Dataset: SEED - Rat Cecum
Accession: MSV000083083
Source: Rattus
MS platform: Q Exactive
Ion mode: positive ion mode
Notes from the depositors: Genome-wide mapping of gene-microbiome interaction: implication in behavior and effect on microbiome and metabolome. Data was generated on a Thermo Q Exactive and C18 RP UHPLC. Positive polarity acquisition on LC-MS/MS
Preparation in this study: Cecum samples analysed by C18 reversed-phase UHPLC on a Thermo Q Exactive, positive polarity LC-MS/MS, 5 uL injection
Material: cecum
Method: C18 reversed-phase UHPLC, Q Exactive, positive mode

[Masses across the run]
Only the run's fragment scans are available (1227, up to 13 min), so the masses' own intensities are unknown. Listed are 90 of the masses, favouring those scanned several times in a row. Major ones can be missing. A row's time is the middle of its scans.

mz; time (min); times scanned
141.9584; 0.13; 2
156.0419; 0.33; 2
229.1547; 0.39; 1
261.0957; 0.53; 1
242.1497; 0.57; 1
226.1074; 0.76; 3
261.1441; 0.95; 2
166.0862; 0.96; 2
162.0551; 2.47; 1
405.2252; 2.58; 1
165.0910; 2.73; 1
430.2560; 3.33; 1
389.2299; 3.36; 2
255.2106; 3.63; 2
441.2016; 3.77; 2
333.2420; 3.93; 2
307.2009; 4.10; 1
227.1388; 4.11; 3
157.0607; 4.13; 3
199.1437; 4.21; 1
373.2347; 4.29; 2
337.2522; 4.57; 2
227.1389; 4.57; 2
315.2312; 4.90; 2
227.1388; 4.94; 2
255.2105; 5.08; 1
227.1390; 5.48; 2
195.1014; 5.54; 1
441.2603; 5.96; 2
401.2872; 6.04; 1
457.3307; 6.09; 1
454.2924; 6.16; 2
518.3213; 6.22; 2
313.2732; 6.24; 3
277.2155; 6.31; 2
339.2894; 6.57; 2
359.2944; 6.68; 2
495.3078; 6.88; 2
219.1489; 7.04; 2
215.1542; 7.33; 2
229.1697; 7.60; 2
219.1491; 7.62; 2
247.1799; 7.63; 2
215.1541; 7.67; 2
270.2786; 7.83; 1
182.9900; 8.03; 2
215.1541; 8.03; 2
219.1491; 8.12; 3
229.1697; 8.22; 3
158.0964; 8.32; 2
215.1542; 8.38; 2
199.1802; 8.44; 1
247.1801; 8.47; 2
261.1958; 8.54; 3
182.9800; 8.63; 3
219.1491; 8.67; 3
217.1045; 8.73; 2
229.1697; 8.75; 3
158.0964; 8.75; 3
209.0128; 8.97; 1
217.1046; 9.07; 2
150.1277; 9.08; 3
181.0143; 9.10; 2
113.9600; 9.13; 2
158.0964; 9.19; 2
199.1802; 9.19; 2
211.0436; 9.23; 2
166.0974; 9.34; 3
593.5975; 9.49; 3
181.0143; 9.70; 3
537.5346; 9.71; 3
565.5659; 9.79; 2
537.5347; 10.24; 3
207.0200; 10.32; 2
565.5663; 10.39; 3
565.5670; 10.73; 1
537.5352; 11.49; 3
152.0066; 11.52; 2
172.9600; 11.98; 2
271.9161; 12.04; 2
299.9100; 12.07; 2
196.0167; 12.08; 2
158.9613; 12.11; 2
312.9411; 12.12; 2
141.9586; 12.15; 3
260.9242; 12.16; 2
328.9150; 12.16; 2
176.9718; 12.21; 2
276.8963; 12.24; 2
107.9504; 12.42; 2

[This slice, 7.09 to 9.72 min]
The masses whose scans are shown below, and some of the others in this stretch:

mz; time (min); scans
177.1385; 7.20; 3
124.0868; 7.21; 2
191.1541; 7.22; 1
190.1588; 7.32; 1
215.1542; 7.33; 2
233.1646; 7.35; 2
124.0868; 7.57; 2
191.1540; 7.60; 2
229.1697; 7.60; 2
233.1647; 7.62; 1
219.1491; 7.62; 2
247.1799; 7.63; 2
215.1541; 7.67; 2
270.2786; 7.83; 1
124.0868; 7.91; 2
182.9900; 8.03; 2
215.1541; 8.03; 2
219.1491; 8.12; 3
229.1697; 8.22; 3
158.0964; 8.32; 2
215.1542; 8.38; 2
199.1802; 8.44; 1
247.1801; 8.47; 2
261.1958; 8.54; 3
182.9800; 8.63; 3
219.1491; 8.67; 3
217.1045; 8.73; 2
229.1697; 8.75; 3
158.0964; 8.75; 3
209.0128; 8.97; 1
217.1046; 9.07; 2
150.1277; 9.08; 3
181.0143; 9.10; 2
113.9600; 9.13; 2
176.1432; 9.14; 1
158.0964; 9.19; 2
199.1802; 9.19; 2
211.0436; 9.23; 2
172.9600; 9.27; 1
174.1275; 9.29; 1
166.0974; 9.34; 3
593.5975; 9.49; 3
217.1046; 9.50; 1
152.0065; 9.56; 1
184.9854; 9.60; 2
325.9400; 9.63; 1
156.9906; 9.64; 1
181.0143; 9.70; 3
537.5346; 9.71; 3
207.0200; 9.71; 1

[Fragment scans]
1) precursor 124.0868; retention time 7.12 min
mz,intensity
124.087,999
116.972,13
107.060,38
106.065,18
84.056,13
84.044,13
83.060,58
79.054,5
Ion formula C6H10N3+; adduct and structure open. Class: Diazines.
Peak assignments:
- 83.060 C4H7N2+ loss of C2H3N
- 84.056 C3H6N3+ loss of C3H4
- 107.060 C6H7N2+ loss of NH3
- 124.087 C6H10N3+ precursor

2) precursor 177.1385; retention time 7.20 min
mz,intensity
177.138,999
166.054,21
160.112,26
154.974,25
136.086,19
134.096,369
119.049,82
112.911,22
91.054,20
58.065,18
Ion formula C11H17N2+; adduct and structure open.
Peak assignments:
- 58.065 C3H8N+ loss of C8H9N
- 91.054 C7H7+ loss of C4H10N2
- 134.096 C9H12N+ loss of C2H5N
- 160.112 C11H14N+ loss of NH3
- 177.138 C11H17N2+ precursor
Structure candidates for C11H16N2 [M+H]+, most likely first:
- 0.15 1-methyl-3-phenylpiperazine, CN1CCNC(c2ccccc2)C1
- 0.10 1-(3-Methylphenyl)piperazine, Cc1cccc(N2CCNCC2)c1
- 0.03 1-(4-methylphenyl)piperazine, Cc1ccc(N2CCNCC2)cc1
- 0.72 other

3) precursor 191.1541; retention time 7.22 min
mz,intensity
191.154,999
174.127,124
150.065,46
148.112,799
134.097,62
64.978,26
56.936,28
C12H19N2+; most likely C12H18N2 as [M+H]+. No structure assigned.
Peak assignments:
- 134.097 C9H12N+ loss of C3H7N
- 148.112 C10H14N+ loss of C2H5N
- 174.127 C12H16N+ loss of NH3
- 191.154 C12H19N2+ precursor

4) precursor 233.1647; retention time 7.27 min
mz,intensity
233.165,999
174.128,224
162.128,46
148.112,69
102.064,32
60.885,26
C14H21N2O+; most likely C14H20N2O as [M+H]+. No structure assigned.
Peak assignments:
- 148.112 C10H14N+ loss of C4H7NO
- 162.128 C11H16N+ loss of C3H5NO
- 174.128 C12H16N+ loss of C2H5NO
- 233.165 C14H21N2O+ precursor

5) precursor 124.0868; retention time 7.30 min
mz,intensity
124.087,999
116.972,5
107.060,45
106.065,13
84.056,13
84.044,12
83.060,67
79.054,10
Ion formula C6H10N3+; adduct and structure open. Class: Diazines.
Peak assignments:
- 83.060 C4H7N2+ loss of C2H3N
- 84.056 C3H6N3+ loss of C3H4
- 107.060 C6H7N2+ loss of NH3
- 124.087 C6H10N3+ precursor

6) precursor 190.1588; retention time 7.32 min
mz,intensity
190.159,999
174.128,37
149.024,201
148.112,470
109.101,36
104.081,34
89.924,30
Ion formula C13H20N+; adduct and structure open.
Peak assignments:
- 109.101 C8H13+ loss of C5H7N
- 148.112 C10H14N+ loss of C3H6
- 174.128 C12H16N+ loss of CH4
- 190.159 C13H20N+ precursor
Structure candidates for C13H19N [M+H]+, most likely first:
- 0.04 3,3-dimethyl-6-propan-2-yl-1,2-dihydroindole, CC(C)c1ccc2c(c1)NCC2(C)C
- 0.04 2-methyl-8-propan-2-yl-1,2,3,4-tetrahydroquinoline, CC1CCc2cccc(C(C)C)c2N1
- 0.04 3,3-dimethyl-7-propan-2-yl-1,2-dihydroindole, CC(C)c1cccc2c1NCC2(C)C
- 0.88 other

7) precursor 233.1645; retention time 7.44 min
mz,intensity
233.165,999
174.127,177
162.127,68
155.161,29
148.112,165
Ion formula C14H21N2O+; adduct and structure open.
Peak assignments:
- 148.112 C10H14N+ loss of C4H7NO
- 162.127 C11H16N+ loss of C3H5NO
- 174.127 C12H16N+ loss of C2H5NO
- 233.165 C14H21N2O+ precursor

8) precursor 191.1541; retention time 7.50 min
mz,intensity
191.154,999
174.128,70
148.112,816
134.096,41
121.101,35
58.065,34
C12H19N2+; most likely C12H18N2 as [M+H]+. No structure assigned.
Peak assignments:
- 58.065 C3H8N+ loss of C9H11N
- 121.101 C9H13+ loss of C3H6N2
- 134.096 C9H12N+ loss of C3H7N
- 148.112 C10H14N+ loss of C2H5N
- 174.128 C12H16N+ loss of NH3
- 191.154 C12H19N2+ precursor

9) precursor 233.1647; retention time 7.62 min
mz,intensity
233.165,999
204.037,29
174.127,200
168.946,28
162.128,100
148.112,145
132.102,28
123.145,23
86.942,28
Ion formula C14H21N2O+; adduct and structure open.
Peak assignments:
- 148.112 C10H14N+ loss of C4H7NO
- 162.128 C11H16N+ loss of C3H5NO
- 174.127 C12H16N+ loss of C2H5NO
- 233.165 C14H21N2O+ precursor

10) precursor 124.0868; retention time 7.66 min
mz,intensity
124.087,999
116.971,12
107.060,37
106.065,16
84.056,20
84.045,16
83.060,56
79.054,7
Ion formula C6H10N3+; adduct and structure open. Class: Diazines.
Peak assignments:
- 83.060 C4H7N2+ loss of C2H3N
- 84.056 C3H6N3+ loss of C3H4
- 107.060 C6H7N2+ loss of NH3
- 124.087 C6H10N3+ precursor

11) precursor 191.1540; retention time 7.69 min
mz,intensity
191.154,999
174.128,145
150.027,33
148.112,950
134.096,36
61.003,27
C12H19N2+; most likely C12H18N2 as [M+H]+. No structure assigned.
Peak assignments:
- 148.112 C10H14N+ loss of C2H5N
- 174.128 C12H16N+ loss of NH3
- 191.154 C12H19N2+ precursor

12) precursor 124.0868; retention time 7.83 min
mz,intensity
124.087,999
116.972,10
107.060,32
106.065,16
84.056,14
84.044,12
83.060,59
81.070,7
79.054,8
Ion formula C6H10N3+; adduct and structure open.
Peak assignments:
- 83.060 C4H7N2+ loss of C2H3N
- 84.056 C3H6N3+ loss of C3H4
- 107.060 C6H7N2+ loss of NH3
- 124.087 C6H10N3+ precursor

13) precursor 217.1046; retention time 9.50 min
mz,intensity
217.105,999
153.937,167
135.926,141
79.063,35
Reads as inorganic or metal-containing ion. This scan alone may not settle the call.

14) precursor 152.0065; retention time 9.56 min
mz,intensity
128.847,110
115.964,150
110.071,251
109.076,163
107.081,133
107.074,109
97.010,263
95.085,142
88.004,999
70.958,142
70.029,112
No confident match or formula.

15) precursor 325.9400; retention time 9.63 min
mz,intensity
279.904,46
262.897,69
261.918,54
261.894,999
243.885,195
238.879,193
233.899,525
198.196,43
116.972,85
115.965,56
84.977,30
Reads as inorganic or metal-containing ion.

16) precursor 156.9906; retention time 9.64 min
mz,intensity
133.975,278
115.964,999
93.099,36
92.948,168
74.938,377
Reads as inorganic or metal-containing ion.

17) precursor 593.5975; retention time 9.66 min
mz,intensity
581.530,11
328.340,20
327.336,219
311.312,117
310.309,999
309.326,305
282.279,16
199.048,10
[M+H]+ of C38H76N2O2; probably CCCCCCCCCCCCCCCCCC(=O)NCCNC(=O)CCCCCCCCCCCCCCCCC or a near isomer. Class: Fatty Acyls.
Peak assignments:
- 309.326 C20H41N2+
- 310.309 C20H40NO+
- 327.336 C20H43N2O+

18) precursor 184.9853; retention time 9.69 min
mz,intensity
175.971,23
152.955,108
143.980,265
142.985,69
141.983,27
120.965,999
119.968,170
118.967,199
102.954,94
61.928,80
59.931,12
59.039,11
Reads as inorganic or metal-containing ion.

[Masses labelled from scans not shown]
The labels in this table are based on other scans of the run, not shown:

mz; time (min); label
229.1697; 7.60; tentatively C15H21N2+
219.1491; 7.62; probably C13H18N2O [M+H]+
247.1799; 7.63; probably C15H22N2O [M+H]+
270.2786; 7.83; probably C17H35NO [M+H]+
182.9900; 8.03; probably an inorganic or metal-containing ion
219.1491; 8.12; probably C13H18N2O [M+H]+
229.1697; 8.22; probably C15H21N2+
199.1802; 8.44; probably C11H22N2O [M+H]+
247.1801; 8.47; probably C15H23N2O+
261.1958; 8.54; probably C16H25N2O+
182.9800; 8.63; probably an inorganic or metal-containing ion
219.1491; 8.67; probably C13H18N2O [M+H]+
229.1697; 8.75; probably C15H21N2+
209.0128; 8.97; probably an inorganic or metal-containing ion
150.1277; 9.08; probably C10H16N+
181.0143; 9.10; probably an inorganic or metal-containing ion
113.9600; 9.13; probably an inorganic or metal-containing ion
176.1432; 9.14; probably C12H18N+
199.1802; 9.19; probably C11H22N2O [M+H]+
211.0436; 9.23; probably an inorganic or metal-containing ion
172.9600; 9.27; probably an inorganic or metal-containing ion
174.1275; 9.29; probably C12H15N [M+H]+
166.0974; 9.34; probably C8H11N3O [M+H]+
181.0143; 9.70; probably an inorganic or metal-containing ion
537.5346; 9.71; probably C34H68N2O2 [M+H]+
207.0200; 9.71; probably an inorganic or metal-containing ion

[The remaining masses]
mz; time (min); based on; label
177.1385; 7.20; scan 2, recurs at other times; C11H17N2+ (perhaps background, or a peak's tail)
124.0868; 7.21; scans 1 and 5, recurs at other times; C6H10N3+ (perhaps background, or a peak's tail)
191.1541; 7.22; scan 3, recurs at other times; probably C12H18N2 [M+H]+ (perhaps background, or a peak's tail)
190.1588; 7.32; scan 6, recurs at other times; C13H20N+ (perhaps background, or a peak's tail)
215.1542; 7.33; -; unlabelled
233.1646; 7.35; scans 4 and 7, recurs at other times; probably C14H20N2O [M+H]+ (perhaps background, or a peak's tail)
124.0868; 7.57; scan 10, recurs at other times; C6H10N3+ (perhaps background, or a peak's tail)
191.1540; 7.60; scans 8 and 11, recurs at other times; probably C12H18N2 [M+H]+ (perhaps background, or a peak's tail)
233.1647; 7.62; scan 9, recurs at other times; C14H21N2O+ (perhaps background, or a peak's tail)
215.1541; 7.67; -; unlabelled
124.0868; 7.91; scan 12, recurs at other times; C6H10N3+ (perhaps background, or a peak's tail)
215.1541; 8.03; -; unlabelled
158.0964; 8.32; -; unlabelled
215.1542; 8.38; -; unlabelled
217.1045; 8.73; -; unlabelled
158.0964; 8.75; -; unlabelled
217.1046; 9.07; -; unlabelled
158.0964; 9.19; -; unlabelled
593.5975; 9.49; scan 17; likely CCCCCCCCCCCCCCCCCC(=O)NCCNC(=O)CCCCCCCCCCCCCCCCC or an isomer, C38H76N2O2 [M+H]+, usually a lab contaminant
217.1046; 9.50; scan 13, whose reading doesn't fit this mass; unlabelled
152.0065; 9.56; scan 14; unlabelled
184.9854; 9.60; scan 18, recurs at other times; probably an inorganic or metal-containing ion (perhaps background, or a peak's tail)
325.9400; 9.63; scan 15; probably an inorganic or metal-containing ion
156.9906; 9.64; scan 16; probably an inorganic or metal-containing ion